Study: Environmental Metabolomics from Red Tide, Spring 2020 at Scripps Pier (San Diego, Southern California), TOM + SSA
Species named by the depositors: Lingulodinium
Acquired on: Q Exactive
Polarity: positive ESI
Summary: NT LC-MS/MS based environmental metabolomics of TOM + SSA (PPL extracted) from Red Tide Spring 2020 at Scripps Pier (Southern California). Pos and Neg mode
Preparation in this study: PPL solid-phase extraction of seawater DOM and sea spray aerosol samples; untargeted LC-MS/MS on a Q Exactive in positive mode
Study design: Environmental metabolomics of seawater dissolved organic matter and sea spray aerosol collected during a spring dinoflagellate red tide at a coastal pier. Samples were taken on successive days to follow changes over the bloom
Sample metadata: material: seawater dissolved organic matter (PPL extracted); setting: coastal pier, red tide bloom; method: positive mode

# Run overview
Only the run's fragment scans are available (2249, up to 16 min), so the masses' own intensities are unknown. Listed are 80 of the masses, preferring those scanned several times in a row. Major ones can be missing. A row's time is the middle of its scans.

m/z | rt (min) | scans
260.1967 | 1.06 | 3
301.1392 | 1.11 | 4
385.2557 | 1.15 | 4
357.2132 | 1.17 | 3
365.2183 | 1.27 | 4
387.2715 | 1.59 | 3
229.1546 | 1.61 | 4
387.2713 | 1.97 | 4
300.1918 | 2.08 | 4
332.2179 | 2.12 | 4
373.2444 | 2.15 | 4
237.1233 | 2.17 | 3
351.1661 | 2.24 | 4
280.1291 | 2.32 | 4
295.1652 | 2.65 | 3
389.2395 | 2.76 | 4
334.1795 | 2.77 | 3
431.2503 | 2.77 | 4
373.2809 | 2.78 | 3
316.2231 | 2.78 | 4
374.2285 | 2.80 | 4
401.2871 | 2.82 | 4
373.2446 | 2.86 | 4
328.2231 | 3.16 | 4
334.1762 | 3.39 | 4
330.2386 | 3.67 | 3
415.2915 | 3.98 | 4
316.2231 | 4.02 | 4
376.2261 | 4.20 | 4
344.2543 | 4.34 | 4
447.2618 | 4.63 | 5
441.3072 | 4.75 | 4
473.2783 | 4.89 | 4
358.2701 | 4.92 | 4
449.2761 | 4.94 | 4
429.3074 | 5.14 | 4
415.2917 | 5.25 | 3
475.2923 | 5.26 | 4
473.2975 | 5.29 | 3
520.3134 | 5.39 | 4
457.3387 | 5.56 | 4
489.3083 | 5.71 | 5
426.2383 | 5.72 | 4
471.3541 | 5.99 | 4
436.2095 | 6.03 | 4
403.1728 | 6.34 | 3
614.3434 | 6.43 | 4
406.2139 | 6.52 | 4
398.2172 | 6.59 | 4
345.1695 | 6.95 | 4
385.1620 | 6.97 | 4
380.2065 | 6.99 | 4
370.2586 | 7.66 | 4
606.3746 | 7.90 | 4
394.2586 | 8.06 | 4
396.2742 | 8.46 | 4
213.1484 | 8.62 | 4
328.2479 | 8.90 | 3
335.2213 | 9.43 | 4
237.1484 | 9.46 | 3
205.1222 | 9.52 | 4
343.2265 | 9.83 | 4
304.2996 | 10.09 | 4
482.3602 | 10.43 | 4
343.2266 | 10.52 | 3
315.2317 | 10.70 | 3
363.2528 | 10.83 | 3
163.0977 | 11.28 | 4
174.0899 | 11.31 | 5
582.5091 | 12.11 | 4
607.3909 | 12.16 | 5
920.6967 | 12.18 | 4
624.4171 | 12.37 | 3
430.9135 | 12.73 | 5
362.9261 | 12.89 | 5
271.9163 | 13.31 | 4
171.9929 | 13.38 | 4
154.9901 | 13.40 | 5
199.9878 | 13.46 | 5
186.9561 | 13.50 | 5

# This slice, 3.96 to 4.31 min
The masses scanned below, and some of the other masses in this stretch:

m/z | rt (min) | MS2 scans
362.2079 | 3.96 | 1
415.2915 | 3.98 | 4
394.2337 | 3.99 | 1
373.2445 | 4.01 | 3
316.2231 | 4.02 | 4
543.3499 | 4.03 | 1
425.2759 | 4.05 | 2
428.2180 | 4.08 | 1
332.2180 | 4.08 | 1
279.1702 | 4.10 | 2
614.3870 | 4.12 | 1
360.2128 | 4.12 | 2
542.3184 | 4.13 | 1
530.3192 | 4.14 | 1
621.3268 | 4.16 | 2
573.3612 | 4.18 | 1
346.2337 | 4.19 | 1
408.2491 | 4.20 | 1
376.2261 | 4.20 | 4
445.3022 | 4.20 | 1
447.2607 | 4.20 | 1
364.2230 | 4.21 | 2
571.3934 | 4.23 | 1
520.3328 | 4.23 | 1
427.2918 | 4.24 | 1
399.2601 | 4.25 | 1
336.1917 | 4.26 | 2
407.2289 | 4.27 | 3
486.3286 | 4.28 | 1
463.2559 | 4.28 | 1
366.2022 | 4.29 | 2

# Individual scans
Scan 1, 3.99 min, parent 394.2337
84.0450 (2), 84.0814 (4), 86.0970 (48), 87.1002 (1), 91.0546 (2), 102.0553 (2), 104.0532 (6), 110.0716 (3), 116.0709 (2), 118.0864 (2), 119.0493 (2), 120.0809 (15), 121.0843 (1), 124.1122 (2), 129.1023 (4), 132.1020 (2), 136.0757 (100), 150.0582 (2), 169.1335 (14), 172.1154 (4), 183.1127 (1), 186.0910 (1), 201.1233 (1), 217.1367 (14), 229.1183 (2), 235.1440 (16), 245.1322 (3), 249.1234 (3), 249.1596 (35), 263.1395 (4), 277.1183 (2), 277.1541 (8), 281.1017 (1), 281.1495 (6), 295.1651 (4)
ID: Tentatively Tyr-Leu-Val, CC(C)CC(NC(=O)C(N)Cc1ccc(O)cc1)C(=O)NC(C(=O)O)C(C)C or a related isomer (C20H31N3O5, [M+H]+). Class: Carboxylic acids and derivatives.
Structure candidates for C20H31N3O5 [M+H]+, most likely first: Tyr-Leu-Val, CC(C)CC(NC(=O)C(N)Cc1ccc(O)cc1)C(=O)NC(C(=O)O)C(C)C: 35% | Tyr-Ile-Val, CCC(C)C(NC(=O)C(N)Cc1ccc(O)cc1)C(=O)NC(C(=O)O)C(C)C: 5% | Tyr-Val-Leu, CC(C)CC(NC(=O)C(NC(=O)C(N)Cc1ccc(O)cc1)C(C)C)C(=O)O: 4% | none of these: 56%
Assigned peaks: 84.0814 C5H10N+ | 86.0970 C5H12N+ | 136.0757 C8H10NO+ | 169.1335 C9H17N2O+ | 235.1440 C13H19N2O2+ | 249.1596 C14H21N2O2+ | 263.1395 C14H19N2O3+ | 281.1495 C14H21N2O4+

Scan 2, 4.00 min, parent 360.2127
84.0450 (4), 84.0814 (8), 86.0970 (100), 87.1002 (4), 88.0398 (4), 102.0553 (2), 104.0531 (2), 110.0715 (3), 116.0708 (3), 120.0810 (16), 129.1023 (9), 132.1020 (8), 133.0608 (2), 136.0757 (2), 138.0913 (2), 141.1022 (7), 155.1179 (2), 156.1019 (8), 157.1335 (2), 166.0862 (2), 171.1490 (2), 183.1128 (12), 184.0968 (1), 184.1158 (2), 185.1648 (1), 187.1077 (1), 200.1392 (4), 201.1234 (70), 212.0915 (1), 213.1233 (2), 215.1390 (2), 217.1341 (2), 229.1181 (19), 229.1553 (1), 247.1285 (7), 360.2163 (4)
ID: Ion C16H30N3O6+, likely [M+H]+ of C16H29N3O6; structure open.
Structure candidates for C16H29N3O6 [M+H]+, most likely first: Ile-Asp-Ile, CCC(C)C(N)C(=O)NC(CC(=O)O)C(=O)NC(C(=O)O)C(C)CC: 13% | Leu-Asp-Ile, CCC(C)C(NC(=O)C(CC(=O)O)NC(=O)C(N)CC(C)C)C(=O)O: 8% | Ile-Asp-Leu, CCC(C)C(N)C(=O)NC(CC(=O)O)C(=O)NC(CC(C)C)C(=O)O: 6% | Leu-Asp-Leu, CC(C)CC(N)C(=O)NC(CC(=O)O)C(=O)NC(CC(C)C)C(=O)O: 6% | none of these: 67%
Assigned peaks: 84.0814 C5H10N+ | 86.0970 C5H12N+ | 132.1020 C6H14NO2+ | 141.1022 C7H13N2O+ | 156.1019 C8H14NO2+ | 183.1128 C9H15N2O2+ | 201.1234 C9H17N2O3+ | 229.1181 C10H17N2O4+ | 247.1285 C10H19N2O5+ | 360.2163 precursor

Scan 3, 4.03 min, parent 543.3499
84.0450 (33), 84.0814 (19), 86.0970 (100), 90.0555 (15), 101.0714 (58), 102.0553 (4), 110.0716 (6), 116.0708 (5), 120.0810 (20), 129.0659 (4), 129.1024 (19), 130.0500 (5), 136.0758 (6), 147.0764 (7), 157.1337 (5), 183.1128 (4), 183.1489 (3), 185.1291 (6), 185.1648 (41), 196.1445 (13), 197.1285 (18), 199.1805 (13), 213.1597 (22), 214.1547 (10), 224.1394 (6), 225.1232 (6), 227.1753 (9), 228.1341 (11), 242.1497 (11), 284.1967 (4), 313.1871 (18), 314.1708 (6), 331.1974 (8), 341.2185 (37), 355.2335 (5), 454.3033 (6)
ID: Ion C25H47N6O7+, likely [M+H]+ of C25H46N6O7; structure open.
Assigned peaks: 84.0450 C4H6NO+ | 84.0814 C5H10N+ | 86.0970 C5H12N+ | 90.0555 C3H8NO2+ | 101.0714 C4H9N2O+ | 110.0716 C5H8N3+ | 116.0708 C5H10NO2+ | 129.0659 C5H9N2O2+ | 130.0500 C5H8NO3+ | 136.0758 C8H10NO+ | 147.0764 C5H11N2O3+ | 157.1337 C8H17N2O+ | 185.1291 C9H17N2O2+ | 185.1648 C10H21N2O+ | 196.1445 C10H18N3O+ | 197.1285 C10H17N2O2+ | 199.1805 C11H23N2O+ | 213.1597 C11H21N2O2+ | 214.1547 C10H20N3O2+ | 224.1394 C11H18N3O2+ | 225.1232 C11H17N2O3+ | 227.1753 C12H23N2O2+ | 228.1341 C10H18N3O3+ | 242.1497 C11H20N3O3+ | 313.1871 C14H25N4O4+ | 314.1708 C14H24N3O5+ | 331.1974 C14H27N4O5+ | 341.2185 C16H29N4O4+ | 454.3033 C22H40N5O5+ (C3H7NO2 lost)

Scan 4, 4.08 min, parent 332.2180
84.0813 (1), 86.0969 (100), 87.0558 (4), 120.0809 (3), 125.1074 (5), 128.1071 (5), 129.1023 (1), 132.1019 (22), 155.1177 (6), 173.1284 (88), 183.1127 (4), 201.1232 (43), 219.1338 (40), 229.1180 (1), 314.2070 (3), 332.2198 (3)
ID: Ion C15H30N3O5+, likely [M+H]+ of C15H29N3O5; structure open.
Structure candidates for C15H29N3O5 [M+H]+, most likely first: Ile-Ser-Ile, CCC(C)C(N)C(=O)NC(CO)C(=O)NC(C(=O)O)C(C)CC: 11% | Leu-Ser-Leu, CC(C)CC(N)C(=O)NC(CO)C(=O)NC(CC(C)C)C(=O)O: 6% | Ile-Ser-Leu, CCC(C)C(N)C(=O)NC(CO)C(=O)NC(CC(C)C)C(=O)O: 4% | Leu-Ser-Ile, CCC(C)C(NC(=O)C(CO)NC(=O)C(N)CC(C)C)C(=O)O: 4% | none of these: 75%
Assigned peaks: 86.0969 C5H12N+ | 87.0558 C3H7N2O+ | 125.1074 C7H13N2+ | 128.1071 C7H14NO+ | 132.1019 C6H14NO2+ | 155.1177 C8H15N2O+ | 173.1284 C8H17N2O2+ | 201.1232 C9H17N2O3+ | 219.1338 C9H19N2O4+ | 332.2198 precursor

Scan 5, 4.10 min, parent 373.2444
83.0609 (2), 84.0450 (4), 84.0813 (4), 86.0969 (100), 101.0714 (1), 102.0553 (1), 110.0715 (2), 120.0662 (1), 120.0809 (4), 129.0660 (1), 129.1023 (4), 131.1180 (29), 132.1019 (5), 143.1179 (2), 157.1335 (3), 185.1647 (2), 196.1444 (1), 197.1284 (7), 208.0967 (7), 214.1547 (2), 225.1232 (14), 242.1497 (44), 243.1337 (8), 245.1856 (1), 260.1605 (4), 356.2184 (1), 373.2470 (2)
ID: Tentatively Gln-Leu-Ile, CCC(C)C(NC(=O)C(CC(C)C)NC(=O)C(N)CCC(N)=O)C(=O)O or a related isomer (C17H32N4O5, [M+H]+).
Assigned peaks: 84.0813 C5H10N+ | 86.0969 C5H12N+ | 131.1180 C6H15N2O+ | 132.1019 C6H14NO2+ | 197.1284 C10H17N2O2+ | 225.1232 C11H17N2O3+ | 242.1497 C11H20N3O3+ | 243.1337 C11H19N2O4+ | 260.1605 C11H22N3O4+ | 373.2470 precursor

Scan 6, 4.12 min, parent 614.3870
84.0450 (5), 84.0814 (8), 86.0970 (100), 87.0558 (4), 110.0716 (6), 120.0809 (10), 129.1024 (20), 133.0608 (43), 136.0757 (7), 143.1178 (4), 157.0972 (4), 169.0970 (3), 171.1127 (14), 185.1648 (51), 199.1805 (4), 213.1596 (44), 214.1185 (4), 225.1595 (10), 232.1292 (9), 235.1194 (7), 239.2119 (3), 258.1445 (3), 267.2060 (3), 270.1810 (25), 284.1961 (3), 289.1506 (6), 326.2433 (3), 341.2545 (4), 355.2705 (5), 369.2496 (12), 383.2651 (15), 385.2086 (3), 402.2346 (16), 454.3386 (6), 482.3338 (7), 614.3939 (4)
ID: Fragments with one fitting formula: 171.1127 C8H15N2O2+, 136.0757 C8H10NO+, 110.0716 C5H8N3+, 86.0970 C5H12N+, 84.0814 C5H10N+, 84.0450 C4H6NO+. Commonly read as 86.0970 (leucine or isoleucine immonium), though other structures fit.

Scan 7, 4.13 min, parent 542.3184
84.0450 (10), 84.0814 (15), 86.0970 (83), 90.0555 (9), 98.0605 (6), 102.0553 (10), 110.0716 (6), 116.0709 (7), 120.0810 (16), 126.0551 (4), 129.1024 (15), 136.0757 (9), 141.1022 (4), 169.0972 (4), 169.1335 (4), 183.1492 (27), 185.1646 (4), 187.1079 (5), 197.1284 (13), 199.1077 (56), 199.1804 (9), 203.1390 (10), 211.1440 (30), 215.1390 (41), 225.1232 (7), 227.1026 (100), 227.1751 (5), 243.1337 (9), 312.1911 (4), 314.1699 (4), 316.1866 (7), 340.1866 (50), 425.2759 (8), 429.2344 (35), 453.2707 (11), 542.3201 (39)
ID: Fragments with one fitting formula: 136.0757 C8H10NO+, 116.0709 C5H10NO2+, 110.0716 C5H8N3+, 102.0553 C4H8NO2+, 98.0605 C5H8NO+, 90.0555 C3H8NO2+, 86.0970 C5H12N+, 84.0814 C5H10N+, 84.0450 C4H6NO+. Commonly read as 86.0970 (leucine or isoleucine immonium), 84.0814 (lysine or pipecolate immonium), though other structures fit. Formula candidates: C25H44N5O8+, score 0.18.

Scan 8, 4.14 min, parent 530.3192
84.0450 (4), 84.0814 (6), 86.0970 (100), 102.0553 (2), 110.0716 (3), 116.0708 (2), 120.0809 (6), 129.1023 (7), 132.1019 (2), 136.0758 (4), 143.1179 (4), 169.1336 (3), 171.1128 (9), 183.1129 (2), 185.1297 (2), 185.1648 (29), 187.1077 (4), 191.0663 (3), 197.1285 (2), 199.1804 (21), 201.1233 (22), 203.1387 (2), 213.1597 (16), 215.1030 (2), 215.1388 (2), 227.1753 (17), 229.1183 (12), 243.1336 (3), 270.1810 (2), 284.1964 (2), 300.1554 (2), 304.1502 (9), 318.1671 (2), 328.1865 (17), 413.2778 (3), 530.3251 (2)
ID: Tentative composition C24H44N5O8+.
Assigned peaks: 84.0814 C5H10N+ | 86.0970 C5H12N+ | 136.0758 C8H10NO+ | 143.1179 C7H15N2O+ | 171.1128 C8H15N2O2+ | 185.1648 C10H21N2O+ | 187.1077 C8H15N2O3+ | 199.1804 C11H23N2O+ | 201.1233 C9H17N2O3+ | 213.1597 C11H21N2O2+ | 227.1753 C12H23N2O2+ | 229.1183 C10H17N2O4+ | 304.1502 C12H22N3O6+ | 328.1865 C15H26N3O5+ | 530.3251 precursor

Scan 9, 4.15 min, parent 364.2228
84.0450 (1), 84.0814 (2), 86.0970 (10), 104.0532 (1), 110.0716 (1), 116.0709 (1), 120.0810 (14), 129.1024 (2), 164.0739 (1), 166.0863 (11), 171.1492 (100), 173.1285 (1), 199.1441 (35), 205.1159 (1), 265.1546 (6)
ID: [M+H]+ of C19H29N3O4; probably Val-Val-Phe, CC(C)C(N)C(=O)NC(C(=O)NC(Cc1ccccc1)C(=O)O)C(C)C or a near isomer. Class: Polypeptides.
Assigned peaks: 86.0970 C5H12N+ | 166.0863 C9H12NO2+ | 171.1492 C9H19N2O+ | 199.1441 C10H19N2O2+ | 265.1546 C14H21N2O3+ (C5H9NO lost)

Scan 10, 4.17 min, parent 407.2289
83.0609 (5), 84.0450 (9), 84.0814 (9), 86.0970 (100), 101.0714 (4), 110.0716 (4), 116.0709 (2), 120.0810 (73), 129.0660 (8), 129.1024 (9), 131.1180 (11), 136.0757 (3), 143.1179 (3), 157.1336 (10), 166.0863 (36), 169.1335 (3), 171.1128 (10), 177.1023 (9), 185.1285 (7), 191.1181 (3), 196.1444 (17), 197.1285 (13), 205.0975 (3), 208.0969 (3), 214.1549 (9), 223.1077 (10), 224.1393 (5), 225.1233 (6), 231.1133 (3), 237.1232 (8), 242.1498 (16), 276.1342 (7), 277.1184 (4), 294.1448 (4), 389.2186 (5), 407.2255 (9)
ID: Tentatively Gln-Leu-Phe, CC(C)CC(NC(=O)C(N)CCC(N)=O)C(=O)NC(Cc1ccccc1)C(=O)O or a related isomer (C20H30N4O5, [M+H]+). Class: Polypeptides.
Structure candidates for C20H30N4O5 [M+H]+, most likely first: Gln-Leu-Phe, CC(C)CC(NC(=O)C(N)CCC(N)=O)C(=O)NC(Cc1ccccc1)C(=O)O: 43% | Gln-Ile-Phe, CCC(C)C(NC(=O)C(N)CCC(N)=O)C(=O)NC(Cc1ccccc1)C(=O)O: 12% | none of these: 45%
Assigned peaks: 83.0609 C4H7N2+ | 84.0450 C4H6NO+ | 84.0814 C5H10N+ | 86.0970 C5H12N+ | 110.0716 C5H8N3+ | 129.0660 C5H9N2O2+ | 131.1180 C6H15N2O+ | 157.1336 C8H17N2O+ | 166.0863 C9H12NO2+ | 171.1128 C8H15N2O2+ | 177.1023 C10H13N2O+ | 185.1285 C9H17N2O2+ | 196.1444 C10H18N3O+ | 197.1285 C10H17N2O2+ | 214.1549 C10H20N3O2+ | 223.1077 C11H15N2O3+ | 224.1393 C11H18N3O2+ | 225.1233 C11H17N2O3+ | 237.1232 C12H17N2O3+ | 242.1498 C11H20N3O3+ | 276.1342 C14H18N3O3+ | 294.1448 C14H20N3O4+ | 389.2186 C20H29N4O4+ (H2O lost) | 407.2255 precursor

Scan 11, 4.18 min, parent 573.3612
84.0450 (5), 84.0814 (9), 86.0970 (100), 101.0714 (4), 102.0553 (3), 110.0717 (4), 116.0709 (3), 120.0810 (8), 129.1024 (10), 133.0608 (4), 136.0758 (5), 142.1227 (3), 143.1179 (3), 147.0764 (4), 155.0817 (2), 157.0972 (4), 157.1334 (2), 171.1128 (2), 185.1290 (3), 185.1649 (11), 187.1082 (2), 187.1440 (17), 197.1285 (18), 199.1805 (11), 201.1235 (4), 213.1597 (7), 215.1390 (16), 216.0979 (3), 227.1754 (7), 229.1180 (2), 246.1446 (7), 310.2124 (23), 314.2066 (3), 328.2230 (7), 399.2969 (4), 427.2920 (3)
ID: Tentative composition C26H49N6O8+.
Assigned peaks: 84.0450 C4H6NO+ | 84.0814 C5H10N+ | 86.0970 C5H12N+ | 110.0717 C5H8N3+ | 133.0608 C4H9N2O3+ | 136.0758 C8H10NO+ | 157.0972 C7H13N2O2+ | 185.1649 C10H21N2O+ | 187.1440 C9H19N2O2+ | 197.1285 C10H17N2O2+ | 199.1805 C11H23N2O+ | 213.1597 C11H21N2O2+ | 215.1390 C10H19N2O3+ | 227.1754 C12H23N2O2+ | 246.1446 C10H20N3O4+ | 310.2124 C16H28N3O3+ | 328.2230 C16H30N3O4+

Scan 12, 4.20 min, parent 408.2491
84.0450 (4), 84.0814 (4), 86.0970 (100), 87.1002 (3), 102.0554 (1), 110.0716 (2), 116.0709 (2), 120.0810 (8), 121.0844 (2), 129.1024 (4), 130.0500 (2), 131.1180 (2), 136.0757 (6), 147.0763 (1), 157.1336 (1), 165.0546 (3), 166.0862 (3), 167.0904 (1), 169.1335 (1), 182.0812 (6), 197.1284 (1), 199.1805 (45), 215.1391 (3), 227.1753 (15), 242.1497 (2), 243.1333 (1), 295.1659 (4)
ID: Tentatively Ile-Ile-Tyr, CCC(C)C(N)C(=O)NC(C(=O)NC(Cc1ccc(O)cc1)C(=O)O)C(C)CC or a related isomer (C21H33N3O5, [M+H]+). Class: Polypeptides.
Structure candidates for C21H33N3O5 [M+H]+, most likely first: Ile-Ile-Tyr, CCC(C)C(N)C(=O)NC(C(=O)NC(Cc1ccc(O)cc1)C(=O)O)C(C)CC: 14% | Ile-Leu-Tyr, CCC(C)C(N)C(=O)NC(CC(C)C)C(=O)NC(Cc1ccc(O)cc1)C(=O)O: 8% | Leu-Leu-Tyr, CC(C)CC(N)C(=O)NC(CC(C)C)C(=O)NC(Cc1ccc(O)cc1)C(=O)O: 6% | Leu-Ile-Tyr, CCC(C)C(NC(=O)C(N)CC(C)C)C(=O)NC(Cc1ccc(O)cc1)C(=O)O: 6% | none of these: 66%
Assigned peaks: 86.0970 C5H12N+ | 136.0757 C8H10NO+ | 182.0812 C9H12NO3+ | 199.1805 C11H23N2O+ | 227.1753 C12H23N2O2+

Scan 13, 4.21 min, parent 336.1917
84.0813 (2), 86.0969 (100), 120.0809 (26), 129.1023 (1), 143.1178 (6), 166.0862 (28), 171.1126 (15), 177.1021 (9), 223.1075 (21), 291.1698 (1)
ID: Tentatively Ile-Gly-Phe, CCC(C)C(N)C(=O)NCC(=O)NC(Cc1ccccc1)C(=O)O or a related isomer (C17H25N3O4, [M+H]+).
Assigned peaks: 86.0969 C5H12N+ | 143.1178 C7H15N2O+ | 166.0862 C9H12NO2+ | 171.1126 C8H15N2O2+ | 177.1021 C10H13N2O+ | 223.1075 C11H15N2O3+

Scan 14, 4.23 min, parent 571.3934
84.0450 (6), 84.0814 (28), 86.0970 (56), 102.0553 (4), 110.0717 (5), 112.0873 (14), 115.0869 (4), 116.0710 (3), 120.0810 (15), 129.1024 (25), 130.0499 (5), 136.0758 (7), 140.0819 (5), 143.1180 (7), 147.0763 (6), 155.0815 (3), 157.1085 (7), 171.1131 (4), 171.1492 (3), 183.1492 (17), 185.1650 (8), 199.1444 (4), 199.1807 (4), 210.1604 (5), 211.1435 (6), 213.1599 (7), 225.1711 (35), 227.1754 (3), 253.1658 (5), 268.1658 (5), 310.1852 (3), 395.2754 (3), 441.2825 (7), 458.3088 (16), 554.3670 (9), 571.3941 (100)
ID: Fragments with one fitting formula: 171.1492 C9H19N2O+, 171.1131 C8H15N2O2+, 157.1085 C6H13N4O+, 155.0815 C7H11N2O2+, 147.0763 C5H11N2O3+, 143.1180 C7H15N2O+, 140.0819 C6H10N3O+, 136.0758 C8H10NO+, 130.0499 C5H8NO3+, 116.0710 C5H10NO2+, 115.0869 C5H11N2O+, 112.0873 C5H10N3+, 110.0717 C5H8N3+, 102.0553 C4H8NO2+, 86.0970 C5H12N+, 84.0814 C5H10N+, 84.0450 C4H6NO+. Commonly read as 86.0970 (leucine or isoleucine immonium), 84.0814 (lysine or pipecolate immonium), though other structures fit.

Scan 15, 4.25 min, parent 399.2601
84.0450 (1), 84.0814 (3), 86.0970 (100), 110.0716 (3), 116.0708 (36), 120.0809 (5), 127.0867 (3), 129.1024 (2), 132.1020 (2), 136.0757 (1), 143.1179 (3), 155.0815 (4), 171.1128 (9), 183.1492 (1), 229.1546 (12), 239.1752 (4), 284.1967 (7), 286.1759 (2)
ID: Tentatively Ile-Gly-Leu-Pro, CCC(C)C(N)C(=O)NCC(=O)NC(CC(C)C)C(=O)N1CCCC1C(=O)O or a related isomer (C19H34N4O5, [M+H]+).
Assigned peaks: 86.0970 C5H12N+ | 116.0708 C5H10NO2+ | 171.1128 C8H15N2O2+ | 229.1546 C11H21N2O3+ | 239.1752 C13H23N2O2+ | 284.1967 C14H26N3O3+

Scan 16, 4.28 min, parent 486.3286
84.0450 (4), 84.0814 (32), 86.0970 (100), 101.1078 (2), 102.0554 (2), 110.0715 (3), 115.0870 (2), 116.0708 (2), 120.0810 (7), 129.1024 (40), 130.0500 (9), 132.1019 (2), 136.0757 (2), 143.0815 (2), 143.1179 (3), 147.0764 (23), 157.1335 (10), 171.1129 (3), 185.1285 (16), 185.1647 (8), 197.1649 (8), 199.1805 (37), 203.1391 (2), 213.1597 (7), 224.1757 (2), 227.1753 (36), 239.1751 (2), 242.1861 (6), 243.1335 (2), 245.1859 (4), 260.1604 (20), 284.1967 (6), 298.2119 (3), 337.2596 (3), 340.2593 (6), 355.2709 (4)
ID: Ion C23H44N5O6+, likely [M+H]+ of C23H43N5O6; structure open.
Assigned peaks: 84.0450 C4H6NO+ | 84.0814 C5H10N+ | 86.0970 C5H12N+ | 130.0500 C5H8NO3+ | 147.0764 C5H11N2O3+ | 157.1335 C8H17N2O+ | 185.1285 C9H17N2O2+ | 185.1647 C10H21N2O+ | 197.1649 C11H21N2O+ | 199.1805 C11H23N2O+ | 213.1597 C11H21N2O2+ | 227.1753 C12H23N2O2+ | 242.1861 C12H24N3O2+ | 260.1604 C11H22N3O4+ | 284.1967 C14H26N3O3+ | 340.2593 C18H34N3O3+

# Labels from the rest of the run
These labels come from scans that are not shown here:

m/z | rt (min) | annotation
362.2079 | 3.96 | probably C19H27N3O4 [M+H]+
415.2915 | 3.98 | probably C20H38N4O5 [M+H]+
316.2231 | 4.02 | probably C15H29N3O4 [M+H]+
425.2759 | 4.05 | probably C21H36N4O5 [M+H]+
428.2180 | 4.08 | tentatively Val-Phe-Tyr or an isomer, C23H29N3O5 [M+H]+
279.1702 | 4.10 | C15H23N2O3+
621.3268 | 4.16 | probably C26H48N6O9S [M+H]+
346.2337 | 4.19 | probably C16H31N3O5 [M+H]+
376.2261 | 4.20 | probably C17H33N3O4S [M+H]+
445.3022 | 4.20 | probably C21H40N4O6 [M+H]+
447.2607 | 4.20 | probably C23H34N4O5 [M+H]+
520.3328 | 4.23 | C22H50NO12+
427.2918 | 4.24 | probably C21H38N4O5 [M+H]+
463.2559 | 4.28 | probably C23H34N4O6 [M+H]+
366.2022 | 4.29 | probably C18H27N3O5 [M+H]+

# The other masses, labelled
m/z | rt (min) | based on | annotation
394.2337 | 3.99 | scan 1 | tentatively Tyr-Leu-Val or an isomer, C20H31N3O5 [M+H]+
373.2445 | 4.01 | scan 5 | tentatively Gln-Leu-Ile or an isomer, C17H32N4O5 [M+H]+
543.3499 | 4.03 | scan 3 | probably C25H46N6O7 [M+H]+
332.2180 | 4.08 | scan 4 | probably C15H29N3O5 [M+H]+
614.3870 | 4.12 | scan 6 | no label
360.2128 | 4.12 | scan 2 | probably C16H29N3O6 [M+H]+
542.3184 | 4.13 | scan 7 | no label
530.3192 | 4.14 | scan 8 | tentatively C24H44N5O8+
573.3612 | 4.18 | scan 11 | tentatively C26H49N6O8+
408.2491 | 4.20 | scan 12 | tentatively Ile-Ile-Tyr or an isomer, C21H33N3O5 [M+H]+
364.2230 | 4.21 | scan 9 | likely Val-Val-Phe or an isomer, C19H29N3O4 [M+H]+
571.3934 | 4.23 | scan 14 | no label
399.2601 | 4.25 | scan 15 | tentatively Ile-Gly-Leu-Pro or an isomer, C19H34N4O5 [M+H]+
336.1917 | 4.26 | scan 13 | tentatively Ile-Gly-Phe or an isomer, C17H25N3O4 [M+H]+
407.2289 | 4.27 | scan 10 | tentatively Gln-Leu-Phe or an isomer, C20H30N4O5 [M+H]+
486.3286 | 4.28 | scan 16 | probably C23H43N5O6 [M+H]+